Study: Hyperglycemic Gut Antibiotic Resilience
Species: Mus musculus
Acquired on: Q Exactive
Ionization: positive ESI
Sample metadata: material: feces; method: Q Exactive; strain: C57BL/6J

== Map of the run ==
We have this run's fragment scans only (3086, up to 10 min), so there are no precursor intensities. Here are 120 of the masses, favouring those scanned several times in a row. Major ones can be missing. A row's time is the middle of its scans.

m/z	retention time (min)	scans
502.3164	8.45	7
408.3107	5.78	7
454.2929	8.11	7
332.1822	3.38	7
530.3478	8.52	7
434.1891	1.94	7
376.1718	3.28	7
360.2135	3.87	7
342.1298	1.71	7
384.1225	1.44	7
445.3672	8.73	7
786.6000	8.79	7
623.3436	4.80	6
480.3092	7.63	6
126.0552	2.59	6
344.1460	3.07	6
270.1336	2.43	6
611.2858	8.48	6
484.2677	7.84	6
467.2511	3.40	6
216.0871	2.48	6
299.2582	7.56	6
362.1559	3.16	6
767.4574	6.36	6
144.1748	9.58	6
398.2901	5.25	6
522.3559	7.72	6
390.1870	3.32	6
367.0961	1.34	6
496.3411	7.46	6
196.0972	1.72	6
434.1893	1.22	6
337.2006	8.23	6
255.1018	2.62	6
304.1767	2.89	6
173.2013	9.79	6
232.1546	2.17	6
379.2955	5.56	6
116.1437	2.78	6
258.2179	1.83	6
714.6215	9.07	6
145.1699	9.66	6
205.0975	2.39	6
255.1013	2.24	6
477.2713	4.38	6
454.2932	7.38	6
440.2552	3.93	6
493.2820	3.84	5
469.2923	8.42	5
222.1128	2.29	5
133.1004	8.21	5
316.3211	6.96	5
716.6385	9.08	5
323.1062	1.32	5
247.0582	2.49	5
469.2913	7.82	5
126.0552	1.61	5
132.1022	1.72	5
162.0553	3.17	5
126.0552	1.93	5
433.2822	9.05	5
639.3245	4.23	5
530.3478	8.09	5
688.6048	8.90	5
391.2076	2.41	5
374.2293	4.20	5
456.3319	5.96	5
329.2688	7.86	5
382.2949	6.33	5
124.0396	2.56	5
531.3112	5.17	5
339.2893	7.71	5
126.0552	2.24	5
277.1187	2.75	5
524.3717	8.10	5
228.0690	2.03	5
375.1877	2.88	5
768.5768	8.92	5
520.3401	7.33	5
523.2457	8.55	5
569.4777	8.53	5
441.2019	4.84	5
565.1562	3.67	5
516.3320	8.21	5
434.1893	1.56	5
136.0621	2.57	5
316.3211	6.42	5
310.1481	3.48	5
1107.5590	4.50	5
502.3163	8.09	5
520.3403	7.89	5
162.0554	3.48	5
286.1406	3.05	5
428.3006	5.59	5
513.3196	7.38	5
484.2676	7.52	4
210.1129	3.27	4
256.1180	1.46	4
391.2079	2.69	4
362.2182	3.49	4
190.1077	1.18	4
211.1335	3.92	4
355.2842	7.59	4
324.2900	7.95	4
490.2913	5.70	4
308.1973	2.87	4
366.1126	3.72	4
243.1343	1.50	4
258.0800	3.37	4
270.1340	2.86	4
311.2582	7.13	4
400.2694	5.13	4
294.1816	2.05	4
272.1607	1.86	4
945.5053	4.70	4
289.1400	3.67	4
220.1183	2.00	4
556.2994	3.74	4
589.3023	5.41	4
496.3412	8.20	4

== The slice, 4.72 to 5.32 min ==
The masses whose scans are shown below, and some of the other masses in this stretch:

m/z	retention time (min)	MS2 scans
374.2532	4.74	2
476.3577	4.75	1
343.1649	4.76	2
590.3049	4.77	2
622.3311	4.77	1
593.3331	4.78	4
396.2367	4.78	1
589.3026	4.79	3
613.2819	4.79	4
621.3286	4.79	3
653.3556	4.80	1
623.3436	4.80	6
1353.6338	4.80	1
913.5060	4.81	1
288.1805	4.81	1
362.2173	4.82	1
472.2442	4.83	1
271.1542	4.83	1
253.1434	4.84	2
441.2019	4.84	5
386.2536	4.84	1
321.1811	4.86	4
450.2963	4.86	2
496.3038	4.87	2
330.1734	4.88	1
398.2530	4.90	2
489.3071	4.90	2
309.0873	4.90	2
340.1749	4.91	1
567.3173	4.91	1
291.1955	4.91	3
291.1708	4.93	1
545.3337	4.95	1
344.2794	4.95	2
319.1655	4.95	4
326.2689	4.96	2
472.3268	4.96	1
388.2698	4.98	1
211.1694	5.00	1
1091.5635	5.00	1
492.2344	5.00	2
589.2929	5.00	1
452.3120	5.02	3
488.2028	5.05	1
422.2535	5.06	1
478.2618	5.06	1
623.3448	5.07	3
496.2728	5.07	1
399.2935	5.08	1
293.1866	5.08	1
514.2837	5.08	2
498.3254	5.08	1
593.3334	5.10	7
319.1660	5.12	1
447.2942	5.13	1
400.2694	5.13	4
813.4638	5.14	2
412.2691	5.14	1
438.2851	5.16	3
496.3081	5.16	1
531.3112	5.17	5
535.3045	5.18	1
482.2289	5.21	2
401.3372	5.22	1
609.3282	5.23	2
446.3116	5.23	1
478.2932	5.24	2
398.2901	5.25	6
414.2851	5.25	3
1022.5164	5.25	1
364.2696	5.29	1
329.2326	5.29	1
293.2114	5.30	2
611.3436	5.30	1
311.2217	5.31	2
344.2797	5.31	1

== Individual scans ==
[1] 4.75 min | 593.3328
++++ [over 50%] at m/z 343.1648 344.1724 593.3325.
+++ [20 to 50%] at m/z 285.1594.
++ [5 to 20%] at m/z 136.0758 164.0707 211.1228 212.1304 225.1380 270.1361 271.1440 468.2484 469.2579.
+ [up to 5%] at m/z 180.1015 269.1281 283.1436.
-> Ion C33H45N4O6+, likely [M+H]+ of C33H44N4O6; structure open. Likely class: Tetrapyrroles and derivatives.
Structure candidates for C33H44N4O6 [M+H]+, most likely first: CCC1=C(C)C(CC2=NC(=Cc3[nH]c(CC4NC(=O)C(C)C4CC)c(C)c3CCC(=O)O)C(CCC(=O)O)=C2C)NC1=O (in silico): 0.17; something else: 0.83
Peaks: 136.0758 C8H10NO+; 164.0707 C9H10NO2+; 180.1015 C10H14NO2+; 211.1228 C14H15N2+; 225.1380 C15H17N2+; 269.1281 C16H17N2O2+; 271.1440 C16H19N2O2+; 283.1436 C17H19N2O2+; 285.1594 C17H21N2O2+; 343.1648 C19H23N2O4+; 344.1724 C19H24N2O4+•; 468.2484 C26H34N3O5+ loss of C7H11NO; 469.2579 C28H37O6+ loss of C5H8N4; 593.3325 C33H45N4O6+ precursor

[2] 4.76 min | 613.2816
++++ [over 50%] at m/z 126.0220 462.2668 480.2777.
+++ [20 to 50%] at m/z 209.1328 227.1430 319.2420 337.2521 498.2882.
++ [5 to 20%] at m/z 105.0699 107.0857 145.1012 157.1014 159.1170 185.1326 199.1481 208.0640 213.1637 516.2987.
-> Composition C26H49N2O10S2+; not identified further.
Peaks: 105.0699 C8H9+; 107.0857 C8H11+; 126.0220 C2H8NO3S+; 145.1012 C11H13+; 157.1014 C12H13+; 159.1170 C12H15+; 185.1326 C14H17+; 199.1481 C15H19+; 208.0640 C7H14NO4S+; 213.1637 C16H21+; 227.1430 C16H19O+; 516.2987 C26H46NO7S+ loss of H3NO3S

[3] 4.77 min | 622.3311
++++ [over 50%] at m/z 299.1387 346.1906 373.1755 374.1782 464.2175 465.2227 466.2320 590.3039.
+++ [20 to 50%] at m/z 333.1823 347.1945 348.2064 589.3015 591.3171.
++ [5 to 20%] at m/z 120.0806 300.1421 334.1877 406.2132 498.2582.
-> Mass differences fit CH4O to 590.3039. Low-mass fragments fit 120.0806 C8H10N+.

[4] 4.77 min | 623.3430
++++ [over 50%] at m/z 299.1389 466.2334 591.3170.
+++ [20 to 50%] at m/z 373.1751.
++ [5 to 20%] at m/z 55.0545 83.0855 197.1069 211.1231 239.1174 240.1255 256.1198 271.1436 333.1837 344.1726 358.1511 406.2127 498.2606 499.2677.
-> Ion C34H47N4O7+, likely [M+H]+ of C34H46N4O7; structure open. Likely class: Tetrapyrroles and derivatives.
Peaks: 55.0545 C4H7+; 83.0855 C6H11+; 197.1069 C13H13N2+; 211.1231 C14H15N2+; 239.1174 C15H15N2O+; 271.1436 C16H19N2O2+; 299.1389 C17H19N2O3+; 373.1751 C20H25N2O5+; 406.2127 C24H28N3O3+; 466.2334 C26H32N3O5+ loss of C8H15NO2; 498.2606 C27H36N3O6+ loss of C7H11NO; 591.3170 C33H43N4O6+ loss of CH4O

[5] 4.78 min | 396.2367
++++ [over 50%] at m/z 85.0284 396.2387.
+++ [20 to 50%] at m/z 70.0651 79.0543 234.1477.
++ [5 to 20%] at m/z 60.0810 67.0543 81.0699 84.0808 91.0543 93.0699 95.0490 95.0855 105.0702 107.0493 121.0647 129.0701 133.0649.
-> acylcarnitine; CAR 14:4;O2; C21H33NO6; [M+H]+. The places of the oxygens and of any double bond are not determined.
Peaks: 60.0810 C3H10N+; 67.0543 C5H7+; 70.0651 C4H8N+; 79.0543 C6H7+; 81.0699 C6H9+; 84.0808 C5H10N+; 85.0284 C4H5O2+; 91.0543 C7H7+; 93.0699 C7H9+; 95.0490 C6H7O+; 95.0855 C7H11+; 105.0702 C8H9+; 107.0493 C7H7O+; 121.0647 C8H9O+; 129.0701 C10H9+; 133.0649 C9H9O+; 396.2387 C21H34NO6+ precursor

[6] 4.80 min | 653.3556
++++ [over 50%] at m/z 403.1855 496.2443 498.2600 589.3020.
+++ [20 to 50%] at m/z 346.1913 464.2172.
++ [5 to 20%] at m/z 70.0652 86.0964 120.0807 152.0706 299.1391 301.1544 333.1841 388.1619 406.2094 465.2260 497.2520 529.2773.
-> Low-mass fragments fit 152.0706 C8H10NO2+, 120.0807 C8H10N+, 86.0964 C5H12N+, 70.0652 C4H8N+.

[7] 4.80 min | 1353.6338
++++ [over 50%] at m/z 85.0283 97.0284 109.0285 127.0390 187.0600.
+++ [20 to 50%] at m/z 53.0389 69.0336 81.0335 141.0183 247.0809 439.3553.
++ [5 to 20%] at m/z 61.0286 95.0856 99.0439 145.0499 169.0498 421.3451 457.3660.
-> Tentative composition C63H101O31+.
Peaks: 53.0389 C4H5+; 61.0286 C2H5O2+; 69.0336 C4H5O+; 81.0335 C5H5O+; 85.0283 C4H5O2+; 95.0856 C7H11+; 97.0284 C5H5O2+; 99.0439 C5H7O2+; 109.0285 C6H5O2+; 127.0390 C6H7O3+; 141.0183 C6H5O4+; 145.0499 C6H9O4+; 169.0498 C8H9O4+; 187.0600 C8H11O5+; 247.0809 C10H15O7+; 421.3451 C30H45O+; 439.3553 C30H47O2+; 457.3660 C30H49O3+

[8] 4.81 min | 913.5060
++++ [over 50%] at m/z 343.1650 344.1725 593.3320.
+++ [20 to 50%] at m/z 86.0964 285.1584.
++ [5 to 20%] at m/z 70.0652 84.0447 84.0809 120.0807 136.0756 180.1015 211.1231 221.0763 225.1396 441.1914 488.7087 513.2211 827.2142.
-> Low-mass fragments fit 136.0756 C8H10NO+, 120.0807 C8H10N+, 86.0964 C5H12N+, 84.0809 C5H10N+, 84.0447 C4H6NO+, 70.0652 C4H8N+.

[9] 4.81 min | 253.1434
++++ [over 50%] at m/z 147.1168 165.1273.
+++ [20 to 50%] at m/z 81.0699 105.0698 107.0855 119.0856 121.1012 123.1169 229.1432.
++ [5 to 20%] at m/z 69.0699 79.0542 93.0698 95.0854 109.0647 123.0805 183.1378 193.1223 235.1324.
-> Composition C14H21O4+; not identified further.
Peaks: 69.0699 C5H9+ loss of C9H12O4; 79.0542 C6H7+ loss of C8H14O4; 81.0699 C6H9+ loss of C8H12O4; 93.0698 C7H9+ loss of C7H12O4; 95.0854 C7H11+ loss of C7H10O4; 105.0698 C8H9+ loss of C6H12O4; 107.0855 C8H11+ loss of C6H10O4; 109.0647 C7H9O+ loss of C7H12O3; 119.0856 C9H11+ loss of C5H10O4; 121.1012 C9H13+ loss of C5H8O4; 123.0805 C8H11O+ loss of C6H10O3; 123.1169 C9H15+ loss of C5H6O4; 147.1168 C11H15+ loss of C3H6O4; 165.1273 C11H17O+ loss of C3H4O3; 183.1378 C11H19O2+ loss of C3H2O2; 193.1223 C12H17O2+ loss of C2H4O2; 235.1324 C14H19O3+ loss of H2O

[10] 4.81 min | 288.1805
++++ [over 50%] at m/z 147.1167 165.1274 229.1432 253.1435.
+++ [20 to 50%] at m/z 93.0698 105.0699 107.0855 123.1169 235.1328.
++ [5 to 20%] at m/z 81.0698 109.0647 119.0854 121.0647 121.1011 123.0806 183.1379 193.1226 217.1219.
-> Ion C14H26NO5+, likely [M+NH4]+ of C14H22O5; structure open.
Peaks: 81.0698 C6H9+; 93.0698 C7H9+ loss of C7H17NO5; 105.0699 C8H9+; 107.0855 C8H11+ loss of C6H15NO5; 109.0647 C7H9O+ loss of C7H17NO4; 119.0854 C9H11+; 121.0647 C8H9O+; 121.1011 C9H13+ loss of C5H13NO5; 123.0806 C8H11O+ loss of C6H15NO4; 123.1169 C9H15+ loss of C5H11NO5; 147.1167 C11H15+; 165.1274 C11H17O+ loss of C3H9NO4; 183.1379 C11H19O2+ loss of C3H7NO3; 193.1226 C12H17O2+; 217.1219 C14H17O2+; 229.1432 C12H21O4+ loss of C2H5NO; 235.1328 C14H19O3+ loss of 2 H2O + NH3; 253.1435 C14H21O4+ loss of H2O + NH3

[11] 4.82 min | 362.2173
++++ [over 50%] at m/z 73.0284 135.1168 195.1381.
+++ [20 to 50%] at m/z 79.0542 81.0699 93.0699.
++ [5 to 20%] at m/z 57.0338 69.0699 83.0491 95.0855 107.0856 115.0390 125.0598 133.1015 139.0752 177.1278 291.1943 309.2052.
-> Composition C17H32NO7+; not identified further.
Peaks: 57.0338 C3H5O+; 69.0699 C5H9+; 73.0284 C3H5O2+; 79.0542 C6H7+; 81.0699 C6H9+; 83.0491 C5H7O+; 93.0699 C7H9+; 95.0855 C7H11+; 107.0856 C8H11+; 115.0390 C5H7O3+; 125.0598 C7H9O2+; 133.1015 C10H13+; 135.1168 C10H15+; 139.0752 C8H11O2+; 177.1278 C12H17O+; 195.1381 C12H19O2+ loss of C5H13NO5

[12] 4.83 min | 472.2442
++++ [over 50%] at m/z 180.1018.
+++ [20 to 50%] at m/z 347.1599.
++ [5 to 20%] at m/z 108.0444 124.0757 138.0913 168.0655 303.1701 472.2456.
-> Tentative composition C25H34N3O6+. This spectrum alone may not be enough to confirm it.
Peaks: 108.0444 C6H6NO+; 124.0757 C7H10NO+; 138.0913 C8H12NO+; 168.0655 C8H10NO3+; 180.1018 C10H14NO2+; 303.1701 C17H23N2O3+ loss of C8H11NO3; 347.1599 C18H23N2O5+ loss of C7H11NO; 472.2456 C25H34N3O6+ precursor

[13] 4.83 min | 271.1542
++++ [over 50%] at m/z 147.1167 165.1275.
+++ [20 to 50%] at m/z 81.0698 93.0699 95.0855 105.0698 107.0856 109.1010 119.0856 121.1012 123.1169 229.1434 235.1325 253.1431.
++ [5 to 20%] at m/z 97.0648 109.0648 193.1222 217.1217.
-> Comes out with scan 10, and together they fit one molecule, C14H22O5, as [M+NH4]+ there and [M+H]+ here. That would make the ion C14H23O5+.
Peaks: 81.0698 C6H9+ loss of C8H14O5; 93.0699 C7H9+ loss of C7H14O5; 95.0855 C7H11+ loss of C7H12O5; 97.0648 C6H9O+ loss of C8H14O4; 105.0698 C8H9+ loss of C6H14O5; 107.0856 C8H11+ loss of C6H12O5; 109.0648 C7H9O+ loss of C7H14O4; 109.1010 C8H13+ loss of C6H10O5; 119.0856 C9H11+ loss of C5H12O5; 121.1012 C9H13+ loss of C5H10O5; 123.1169 C9H15+ loss of C5H8O5; 147.1167 C11H15+ loss of C3H8O5; 165.1275 C11H17O+ loss of C3H6O4; 193.1222 C12H17O2+ loss of C2H6O3; 217.1217 C14H17O2+ loss of 3 H2O; 229.1434 C12H21O4+ loss of C2H2O; 235.1325 C14H19O3+ loss of 2 H2O; 253.1431 C14H21O4+ loss of H2O

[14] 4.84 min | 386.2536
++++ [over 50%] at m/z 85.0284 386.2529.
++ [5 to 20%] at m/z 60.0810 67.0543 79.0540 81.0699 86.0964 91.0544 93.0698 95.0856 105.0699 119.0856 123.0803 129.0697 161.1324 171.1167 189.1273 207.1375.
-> Level 3: CAR 13:2;O2 | C20H35NO6 | [M+H]+.
Peaks: 60.0810 C3H10N+; 67.0543 C5H7+; 79.0540 C6H7+; 81.0699 C6H9+; 85.0284 C4H5O2+; 86.0964 C5H12N+; 91.0544 C7H7+; 93.0698 C7H9+; 95.0856 C7H11+; 105.0699 C8H9+; 119.0856 C9H11+; 123.0803 C8H11O+; 129.0697 C10H9+; 161.1324 C12H17+; 171.1167 C13H15+; 189.1273 C13H17O+; 207.1375 C13H19O2+ loss of C7H17NO4; 386.2529 C20H36NO6+ precursor

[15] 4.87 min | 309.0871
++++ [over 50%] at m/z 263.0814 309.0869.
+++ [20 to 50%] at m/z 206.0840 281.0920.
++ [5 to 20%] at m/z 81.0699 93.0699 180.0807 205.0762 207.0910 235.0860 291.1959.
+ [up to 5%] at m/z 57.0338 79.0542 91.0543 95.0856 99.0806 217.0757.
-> [M+H]+ of C17H12N2O4, probably Flazin, O=C(O)c1cc2c([nH]c3ccccc32)c(-c2ccc(CO)o2)n1.
Structure candidates for C17H12N2O4 [M+H]+, most likely first: Flazin, O=C(O)c1cc2c([nH]c3ccccc32)c(-c2ccc(CO)o2)n1: 0.71; something else: 0.29
Peaks: 57.0338 C3H5O+; 79.0542 C6H7+; 91.0543 C7H7+; 180.0807 C13H10N+ loss of C4H3NO4; 205.0762 C14H9N2+ loss of C3H4O4; 206.0840 C14H10N2+•; 207.0910 C14H11N2+ loss of C3H2O4; 217.0757 C15H9N2+ loss of C2H4O4; 235.0860 C15H11N2O+ loss of C2H2O3; 263.0814 C16H11N2O2+ loss of CH2O2; 281.0920 C16H13N2O3+ loss of CO; 309.0869 C17H13N2O4+ precursor

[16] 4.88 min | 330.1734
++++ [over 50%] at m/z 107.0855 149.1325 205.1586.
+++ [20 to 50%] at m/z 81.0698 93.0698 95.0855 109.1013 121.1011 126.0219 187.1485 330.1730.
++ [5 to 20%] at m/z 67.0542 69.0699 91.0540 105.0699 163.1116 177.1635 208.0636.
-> C16H28NO4S+ fits the precursor's mass; [M+H]+ of C16H27NO4S. Structure not assigned.
Peaks: 67.0542 C5H7+; 69.0699 C5H9+; 81.0698 C6H9+; 91.0540 C7H7+; 93.0698 C7H9+; 95.0855 C7H11+; 105.0699 C8H9+; 107.0855 C8H11+; 109.1013 C8H13+; 121.1011 C9H13+; 126.0219 C2H8NO3S+; 149.1325 C11H17+ loss of C5H11NO4S; 163.1116 C11H15O+ loss of C5H13NO3S; 177.1635 C13H21+ loss of C3H7NO4S; 187.1485 C14H19+; 205.1586 C14H21O+ loss of C2H7NO3S; 208.0636 C7H14NO4S+ loss of C9H14; 330.1730 C16H28NO4S+ precursor

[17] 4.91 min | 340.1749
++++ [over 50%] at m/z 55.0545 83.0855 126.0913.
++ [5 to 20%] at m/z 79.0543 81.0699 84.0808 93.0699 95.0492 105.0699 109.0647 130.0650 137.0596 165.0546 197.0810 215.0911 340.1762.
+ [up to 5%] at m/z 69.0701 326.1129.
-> Tentative composition C17H26NO6+.
Peaks: 55.0545 C4H7+; 69.0701 C5H9+; 79.0543 C6H7+; 81.0699 C6H9+; 83.0855 C6H11+; 84.0808 C5H10N+; 93.0699 C7H9+; 95.0492 C6H7O+; 105.0699 C8H9+; 109.0647 C7H9O+; 126.0913 C7H12NO+; 130.0650 C9H8N+; 137.0596 C8H9O2+; 165.0546 C9H9O3+ loss of C8H17NO3; 197.0810 C10H13O4+ loss of C7H13NO2; 215.0911 C10H15O5+ loss of C7H11NO; 340.1762 C17H26NO6+ precursor

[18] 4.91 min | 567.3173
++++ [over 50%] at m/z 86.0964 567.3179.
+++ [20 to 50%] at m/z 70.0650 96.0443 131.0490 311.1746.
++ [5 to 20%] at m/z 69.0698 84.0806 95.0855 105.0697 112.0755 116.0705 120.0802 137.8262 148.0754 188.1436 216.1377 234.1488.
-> Tentative composition C29H44N4NaO6+. This ion alone may not settle the call.
Peaks: 69.0698 C5H9+; 70.0650 C4H8N+; 84.0806 C5H10N+; 86.0964 C5H12N+; 95.0855 C7H11+; 96.0443 C5H6NO+; 105.0697 C8H9+; 112.0755 C6H10NO+; 116.0705 C5H10NO2+; 120.0802 C8H10N+; 131.0490 C9H7O+; 148.0754 C9H10NO+; 188.1436 C13H18N+; 216.1377 C14H18NO+; 234.1488 C14H20NO2+; 311.1746 C19H23N2O2+; 567.3179 C29H44N4NaO6+ precursor

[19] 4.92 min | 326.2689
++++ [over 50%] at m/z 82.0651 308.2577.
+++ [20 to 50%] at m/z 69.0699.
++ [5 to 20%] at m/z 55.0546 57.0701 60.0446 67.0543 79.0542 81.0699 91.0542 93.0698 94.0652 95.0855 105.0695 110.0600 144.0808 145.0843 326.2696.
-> A weak lead: SPB 19:3;O3, C19H35NO3, [M+H]+.
Peaks: 55.0546 C4H7+; 57.0701 C4H9+; 60.0446 C2H6NO+; 67.0543 C5H7+; 69.0699 C5H9+; 79.0542 C6H7+; 81.0699 C6H9+; 82.0651 C5H8N+; 91.0542 C7H7+; 93.0698 C7H9+; 94.0652 C6H8N+; 95.0855 C7H11+; 105.0695 C8H9+; 110.0600 C6H8NO+; 144.0808 C10H10N+; 308.2577 C19H34NO2+ loss of H2O; 326.2696 C19H36NO3+ precursor

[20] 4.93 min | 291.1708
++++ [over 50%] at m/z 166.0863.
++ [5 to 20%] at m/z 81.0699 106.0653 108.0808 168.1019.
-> Ion C16H23N2O3+, likely [M+H]+ of C16H22N2O3; structure open. A better scan would help confirm this.
Peaks: 81.0699 C6H9+; 106.0653 C7H8N+ loss of C9H15NO3; 108.0808 C7H10N+ loss of C9H13NO3; 166.0863 C9H12NO2+ loss of C7H11NO; 168.1019 C9H14NO2+ loss of C7H9NO

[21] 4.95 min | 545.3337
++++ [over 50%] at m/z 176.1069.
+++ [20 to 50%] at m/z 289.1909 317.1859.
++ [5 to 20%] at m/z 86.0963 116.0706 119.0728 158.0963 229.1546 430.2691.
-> Ion C29H45N4O6+, likely [M+H]+ of C29H44N4O6; structure open.
Peaks: 86.0963 C5H12N+; 116.0706 C5H10NO2+; 158.0963 C11H12N+; 176.1069 C11H14NO+; 229.1546 C11H21N2O3+; 289.1909 C17H25N2O2+; 317.1859 C18H25N2O3+; 430.2691 C24H36N3O4+ loss of C5H9NO2

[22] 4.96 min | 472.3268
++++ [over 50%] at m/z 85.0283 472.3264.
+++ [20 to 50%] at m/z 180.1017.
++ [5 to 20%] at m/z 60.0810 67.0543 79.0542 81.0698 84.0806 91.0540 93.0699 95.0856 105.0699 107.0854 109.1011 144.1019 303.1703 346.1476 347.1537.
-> A weak lead: CAR 18:2;O3, C25H45NO7, [M+H]+.
Peaks: 60.0810 C3H10N+; 67.0543 C5H7+; 79.0542 C6H7+; 81.0698 C6H9+; 84.0806 C5H10N+; 85.0283 C4H5O2+; 91.0540 C7H7+; 93.0699 C7H9+; 95.0856 C7H11+; 105.0699 C8H9+; 107.0854 C8H11+; 109.1011 C8H13+; 144.1019 C7H14NO2+; 180.1017 C10H14NO2+; 472.3264 C25H46NO7+ precursor

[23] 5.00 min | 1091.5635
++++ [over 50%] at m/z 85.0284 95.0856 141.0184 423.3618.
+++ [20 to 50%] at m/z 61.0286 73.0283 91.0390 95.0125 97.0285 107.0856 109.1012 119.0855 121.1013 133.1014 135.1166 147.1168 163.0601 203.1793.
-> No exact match. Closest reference: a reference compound, CC1(C)CC2C3=CCC4C5(C)CCC(OC6OC(C(=O)O)C(O)C(O)C6OC6OC(CO)C(O)C(O)C6O)C(C)(CO)C5CCC4(C)C3(C)CCC2(C)C(OC2OCC(O)C(OC3OC(CO)C(O)C(O)C3O)C2O)C1O ([M+H]+ 1107.5582), shifted by -15.9949 (-O). (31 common, 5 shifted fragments) Ion C53H87O23+, neutral C53H86O23. The link is tentative.
Peaks: 73.0283 C3H5O2+; 85.0284 C4H5O2+; 95.0125 C5H3O2+; 95.0856 C7H11+; 97.0285 C5H5O2+; 107.0856 C8H11+; 109.1012 C8H13+; 119.0855 C9H11+; 121.1013 C9H13+; 133.1014 C10H13+; 135.1166 C10H15+; 141.0184 C6H5O4+; 147.1168 C11H15+; 163.0601 C6H11O5+; 203.1793 C15H23+; 423.3618 C30H47O+

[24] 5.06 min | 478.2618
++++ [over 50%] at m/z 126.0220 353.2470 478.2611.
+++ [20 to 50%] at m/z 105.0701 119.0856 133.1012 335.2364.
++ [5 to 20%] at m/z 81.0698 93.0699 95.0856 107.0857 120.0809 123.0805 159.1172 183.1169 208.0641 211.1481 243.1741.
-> Composition C26H40NO5S+; not identified further. Likely class: Steroids and steroid derivatives.
Peaks: 81.0698 C6H9+; 93.0699 C7H9+; 95.0856 C7H11+; 105.0701 C8H9+; 107.0857 C8H11+; 119.0856 C9H11+; 120.0809 C8H10N+; 123.0805 C8H11O+; 126.0220 C2H8NO3S+; 133.1012 C10H13+; 159.1172 C12H15+; 183.1169 C14H15+; 208.0641 C7H14NO4S+; 211.1481 C16H19+; 243.1741 C17H23O+; 335.2364 C24H31O+; 353.2470 C24H33O2+ loss of C2H7NO3S; 478.2611 C26H40NO5S+ precursor

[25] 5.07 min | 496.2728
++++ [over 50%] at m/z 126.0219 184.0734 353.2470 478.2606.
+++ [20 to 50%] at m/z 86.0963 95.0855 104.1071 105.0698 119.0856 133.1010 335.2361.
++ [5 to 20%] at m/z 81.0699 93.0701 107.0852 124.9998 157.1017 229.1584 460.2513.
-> [M+H]+ of C26H41NO6S; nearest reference CC(CCC(=O)NCCS(=O)(=O)O)C1CCC2C3C=CC4CC(=O)CCC4(C)C3CC(O)C12C, or a close isomer.
Peaks: 81.0699 C6H9+; 86.0963 C5H12N+; 93.0701 C7H9+; 95.0855 C7H11+; 105.0698 C8H9+; 107.0852 C8H11+; 119.0856 C9H11+; 126.0219 C2H8NO3S+; 133.1010 C10H13+; 157.1017 C12H13+; 229.1584 C16H21O+; 335.2361 C24H31O+; 353.2470 C24H33O2+; 460.2513 C26H38NO4S+ loss of 2 H2O; 478.2606 C26H40NO5S+ loss of H2O

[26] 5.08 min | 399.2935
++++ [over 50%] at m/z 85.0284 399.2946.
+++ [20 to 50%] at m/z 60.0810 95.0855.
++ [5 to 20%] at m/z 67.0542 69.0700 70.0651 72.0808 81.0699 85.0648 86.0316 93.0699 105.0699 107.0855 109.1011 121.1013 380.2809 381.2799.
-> Ion C22H40NO5+, likely [M+H]+ of C22H39NO5; structure open. The selected precursor is its M+1 isotope peak.

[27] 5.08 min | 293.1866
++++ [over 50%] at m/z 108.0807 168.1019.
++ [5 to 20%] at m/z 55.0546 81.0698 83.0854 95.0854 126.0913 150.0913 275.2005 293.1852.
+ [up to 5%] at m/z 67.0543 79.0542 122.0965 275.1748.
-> Composition C16H25N2O3+; not identified further.
Peaks: 55.0546 C4H7+; 67.0543 C5H7+; 79.0542 C6H7+; 81.0698 C6H9+; 83.0854 C6H11+; 95.0854 C7H11+ loss of C9H14N2O3; 108.0807 C7H10N+ loss of C9H15NO3; 122.0965 C8H12N+ loss of C8H13NO3; 126.0913 C7H12NO+ loss of C9H13NO2; 150.0913 C9H12NO+ loss of C7H13NO2; 168.1019 C9H14NO2+ loss of C7H11NO; 275.1748 C16H23N2O2+ loss of H2O; 293.1852 C16H25N2O3+ precursor

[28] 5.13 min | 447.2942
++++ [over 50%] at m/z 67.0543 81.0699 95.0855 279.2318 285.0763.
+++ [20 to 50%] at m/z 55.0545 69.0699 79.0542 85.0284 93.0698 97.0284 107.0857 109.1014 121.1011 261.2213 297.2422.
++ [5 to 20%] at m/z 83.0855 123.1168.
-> Low-mass fragments fit 123.1168 C9H15+, 121.1011 C9H13+, 109.1014 C8H13+, 107.0857 C8H11+, 97.0284 C5H5O2+, 95.0855 C7H11+, 93.0698 C7H9+, 85.0284 C4H5O2+, 83.0855 C6H11+, 81.0699 C6H9+, 79.0542 C6H7+, 69.0699 C5H9+, 67.0543 C5H7+, 55.0545 C4H7+. Candidate ion formulas, none certain: C23H43O8+, score 0.12.

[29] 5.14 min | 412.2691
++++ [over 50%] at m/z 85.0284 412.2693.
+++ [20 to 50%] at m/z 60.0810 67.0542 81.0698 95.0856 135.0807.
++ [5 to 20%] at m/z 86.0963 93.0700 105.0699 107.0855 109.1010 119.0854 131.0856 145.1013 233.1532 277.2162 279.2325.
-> Lipid: CAR 15:3;O2 (C22H37NO6, [M+H]+).
Peaks: 60.0810 C3H10N+; 67.0542 C5H7+; 81.0698 C6H9+; 85.0284 C4H5O2+; 86.0963 C5H12N+; 93.0700 C7H9+; 95.0856 C7H11+; 105.0699 C8H9+; 107.0855 C8H11+; 109.1010 C8H13+; 119.0854 C9H11+; 131.0856 C10H11+; 135.0807 C9H11O+; 145.1013 C11H13+; 233.1532 C15H21O2+ loss of C7H17NO4; 277.2162 C18H29O2+ loss of C4H9NO4; 279.2325 C18H31O2+ loss of C4H7NO4; 412.2693 C22H38NO6+ precursor

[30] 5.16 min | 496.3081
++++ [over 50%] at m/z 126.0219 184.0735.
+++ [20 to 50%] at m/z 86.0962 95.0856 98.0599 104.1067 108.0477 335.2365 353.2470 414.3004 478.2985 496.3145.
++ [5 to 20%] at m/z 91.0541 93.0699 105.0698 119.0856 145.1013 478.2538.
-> Mass differences fit H2O to 478.2985. Candidate ion formulas, none certain: C27H46NO5S+, score 0.60. Under C27H46NO5S+: fragment formulas: 478.2985 C27H44NO4S+, 414.3004 C26H40NO3+, 353.2470 C24H33O2+, 335.2365 C24H31O+, 145.1013 C11H13+, 126.0219 C2H8NO3S+, 119.0856 C9H11+, 108.0477 C3H10NOS+, 105.0698 C8H9+, 104.1067 C5H14NO+, 98.0599 C5H8NO+, 95.0856 C7H11+, 93.0699 C7H9+, 91.0541 C7H7+, 86.0962 C5H12N+.

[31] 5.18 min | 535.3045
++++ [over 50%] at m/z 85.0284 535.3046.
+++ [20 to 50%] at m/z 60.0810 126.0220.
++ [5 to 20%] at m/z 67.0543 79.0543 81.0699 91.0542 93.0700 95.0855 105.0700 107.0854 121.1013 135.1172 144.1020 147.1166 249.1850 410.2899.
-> Ion C25H47N2O8S+, likely [M+H]+ of C25H46N2O8S; structure open. A better scan would help confirm this.
Structure candidates for C25H46N2O8S [M+H]+, most likely first: C[N+](C)(C)CC(CC(=O)[O-])OC(=O)CCCCCCCC=CCCCCCC(=O)NCCS(=O)(=O)O (in silico): 0.13; something else: 0.87
Peaks: 60.0810 C3H10N+; 67.0543 C5H7+; 79.0543 C6H7+; 81.0699 C6H9+; 85.0284 C4H5O2+; 91.0542 C7H7+; 93.0700 C7H9+; 95.0855 C7H11+; 105.0700 C8H9+; 107.0854 C8H11+; 121.1013 C9H13+; 126.0220 C2H8NO3S+; 135.1172 C10H15+; 144.1020 C7H14NO2+; 147.1166 C11H15+; 249.1850 C16H25O2+; 410.2899 C23H40NO5+ loss of C2H7NO3S; 535.3046 C25H47N2O8S+ precursor

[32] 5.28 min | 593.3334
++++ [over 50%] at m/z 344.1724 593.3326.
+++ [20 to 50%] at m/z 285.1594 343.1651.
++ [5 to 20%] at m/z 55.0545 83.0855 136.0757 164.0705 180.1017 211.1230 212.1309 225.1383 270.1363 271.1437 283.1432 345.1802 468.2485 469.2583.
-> Ion C33H45N4O6+, likely [M+H]+ of C33H44N4O6; structure open.
Structure candidates for C33H44N4O6 [M+H]+, most likely first: CCC1=C(C)C(CC2=NC(=Cc3[nH]c(CC4NC(=O)C(C)C4CC)c(C)c3CCC(=O)O)C(CCC(=O)O)=C2C)NC1=O (in silico): 0.17; something else: 0.83
Peaks: 55.0545 C4H7+; 83.0855 C6H11+; 136.0757 C8H10NO+; 164.0705 C9H10NO2+; 180.1017 C10H14NO2+; 211.1230 C14H15N2+; 212.1309 C14H16N2+•; 225.1383 C15H17N2+; 271.1437 C16H19N2O2+; 283.1432 C17H19N2O2+; 285.1594 C17H21N2O2+; 343.1651 C19H23N2O4+; 344.1724 C19H24N2O4+•; 345.1802 C19H25N2O4+; 468.2485 C26H34N3O5+ loss of C7H11NO; 469.2583 C28H37O6+ loss of C5H8N4; 593.3326 C33H45N4O6+ precursor

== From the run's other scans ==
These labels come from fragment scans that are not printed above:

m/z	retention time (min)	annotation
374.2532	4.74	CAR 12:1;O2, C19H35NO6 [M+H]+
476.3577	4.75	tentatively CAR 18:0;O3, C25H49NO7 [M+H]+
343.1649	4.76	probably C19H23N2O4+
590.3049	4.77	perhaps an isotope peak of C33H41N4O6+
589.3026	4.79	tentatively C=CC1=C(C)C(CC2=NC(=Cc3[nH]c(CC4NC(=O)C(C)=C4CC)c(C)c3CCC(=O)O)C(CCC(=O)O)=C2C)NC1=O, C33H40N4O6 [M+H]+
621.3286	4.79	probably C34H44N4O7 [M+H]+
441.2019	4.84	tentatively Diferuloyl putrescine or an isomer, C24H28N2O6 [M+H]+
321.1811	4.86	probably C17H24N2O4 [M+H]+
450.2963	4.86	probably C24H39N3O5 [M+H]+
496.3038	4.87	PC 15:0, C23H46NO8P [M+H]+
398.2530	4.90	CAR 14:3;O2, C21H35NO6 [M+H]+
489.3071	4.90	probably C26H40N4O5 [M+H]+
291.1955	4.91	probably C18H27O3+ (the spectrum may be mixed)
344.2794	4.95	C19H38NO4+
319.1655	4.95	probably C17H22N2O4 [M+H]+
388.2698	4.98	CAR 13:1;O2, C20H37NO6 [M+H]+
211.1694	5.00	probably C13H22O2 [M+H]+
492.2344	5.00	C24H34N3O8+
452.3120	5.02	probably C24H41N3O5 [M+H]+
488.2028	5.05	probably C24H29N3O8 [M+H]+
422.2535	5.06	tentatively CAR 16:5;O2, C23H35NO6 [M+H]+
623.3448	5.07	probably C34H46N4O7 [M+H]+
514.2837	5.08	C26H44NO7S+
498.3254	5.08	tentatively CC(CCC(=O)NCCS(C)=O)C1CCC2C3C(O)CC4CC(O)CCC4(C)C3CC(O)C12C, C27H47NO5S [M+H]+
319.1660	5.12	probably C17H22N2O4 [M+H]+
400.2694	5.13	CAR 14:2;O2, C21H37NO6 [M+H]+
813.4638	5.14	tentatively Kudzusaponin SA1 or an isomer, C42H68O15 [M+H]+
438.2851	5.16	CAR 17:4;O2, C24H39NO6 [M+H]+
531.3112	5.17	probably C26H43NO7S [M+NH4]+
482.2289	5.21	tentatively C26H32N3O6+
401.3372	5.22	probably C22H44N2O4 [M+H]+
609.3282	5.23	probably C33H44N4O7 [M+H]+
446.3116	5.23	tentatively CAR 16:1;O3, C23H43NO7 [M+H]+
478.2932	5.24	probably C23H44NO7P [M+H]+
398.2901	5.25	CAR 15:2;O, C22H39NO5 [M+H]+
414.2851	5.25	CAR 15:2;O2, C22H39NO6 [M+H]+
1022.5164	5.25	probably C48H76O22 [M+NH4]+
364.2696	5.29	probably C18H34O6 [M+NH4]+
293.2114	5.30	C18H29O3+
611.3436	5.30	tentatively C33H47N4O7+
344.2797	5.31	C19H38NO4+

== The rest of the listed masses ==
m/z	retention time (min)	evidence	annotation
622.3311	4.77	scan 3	unassigned
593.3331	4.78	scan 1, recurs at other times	probably C33H44N4O6 [M+H]+ (perhaps background, or a peak's tail)
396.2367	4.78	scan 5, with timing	CAR 14:4;O2, C21H33NO6 [M+H]+, though it may just be [M+Na]+ of the molecule that gives 374.2532 (CAR 12:1;O2)
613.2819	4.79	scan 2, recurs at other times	C26H49N2O10S2+ (perhaps background, or a peak's tail)
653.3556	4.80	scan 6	unassigned
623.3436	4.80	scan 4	probably C34H46N4O7 [M+H]+
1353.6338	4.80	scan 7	tentatively C63H101O31+
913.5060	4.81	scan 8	unassigned
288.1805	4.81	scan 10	probably C14H22O5 [M+NH4]+
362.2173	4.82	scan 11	C17H32NO7+
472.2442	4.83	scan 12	tentatively C25H34N3O6+
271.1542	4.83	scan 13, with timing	probably [M+H]+ of the molecule that gives 288.1805 (C14H22O5)
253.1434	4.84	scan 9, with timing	probably [M+H-H2O]+ of the molecule that gives 288.1805 (C14H22O5)
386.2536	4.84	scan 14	CAR 13:2;O2, C20H35NO6 [M+H]+
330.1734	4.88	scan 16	probably C16H27NO4S [M+H]+
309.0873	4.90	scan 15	likely Flazin, C17H12N2O4 [M+H]+
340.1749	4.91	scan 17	tentatively C17H26NO6+
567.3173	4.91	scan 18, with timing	probably [M+Na]+ of the molecule that gives 545.3337 (C29H44N4O6)
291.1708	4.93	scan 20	probably C16H22N2O3 [M+H]+
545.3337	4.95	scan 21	probably C29H44N4O6 [M+H]+
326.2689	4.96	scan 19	tentatively SPB 19:3;O3, C19H35NO3 [M+H]+
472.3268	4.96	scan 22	tentatively CAR 18:2;O3, C25H45NO7 [M+H]+
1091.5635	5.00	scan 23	probably C53H86O23 [M+H]+
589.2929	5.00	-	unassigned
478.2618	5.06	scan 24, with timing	probably [M+H-H2O]+ of the molecule that gives 496.2728 (C26H41NO6S)
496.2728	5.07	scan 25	tentatively CC(CCC(=O)NCCS(=O)(=O)O)C1CCC2C3C=CC4CC(=O)CCC4(C)C3CC(O)C12C or an isomer, C26H41NO6S [M+H]+
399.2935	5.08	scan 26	perhaps an isotope peak of C22H40NO5+
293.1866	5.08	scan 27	C16H25N2O3+
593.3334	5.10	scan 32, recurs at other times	probably C33H44N4O6 [M+H]+ (perhaps background, or a peak's tail)
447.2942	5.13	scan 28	unassigned
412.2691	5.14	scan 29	CAR 15:3;O2, C22H37NO6 [M+H]+
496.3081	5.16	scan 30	unassigned
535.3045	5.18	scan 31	probably C25H46N2O8S [M+H]+
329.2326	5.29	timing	probably [M+H-H2O]+ of the molecule that gives 364.2696 (C18H34O6)
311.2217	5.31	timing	probably [M+H-2H2O]+ of the molecule that gives 364.2696 (C18H34O6)

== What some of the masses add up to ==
- At 4.81 min, 3 masses probably come from one molecule, C14H22O5: 288.1805 [M+NH4]+, 271.1542 [M+H]+ and 253.1434 [M+H-H2O]+.
- At 4.95 min, 2 masses probably come from one molecule, C29H44N4O6: 545.3337 [M+H]+ and 567.3173 [M+Na]+.
- At 5.07 min, 2 masses probably come from one molecule, tentatively CC(CCC(=O)NCCS(=O)(=O)O)C1CCC2C3C=CC4CC(=O)CCC4(C)C3CC(O)C12C or an isomer (C26H41NO6S): 496.2728 [M+H]+ and 478.2618 [M+H-H2O]+.
- At 5.29 min, 3 masses probably come from one molecule, C18H34O6: 364.2696 [M+NH4]+, 329.2326 [M+H-H2O]+ and 311.2217 [M+H-2H2O]+.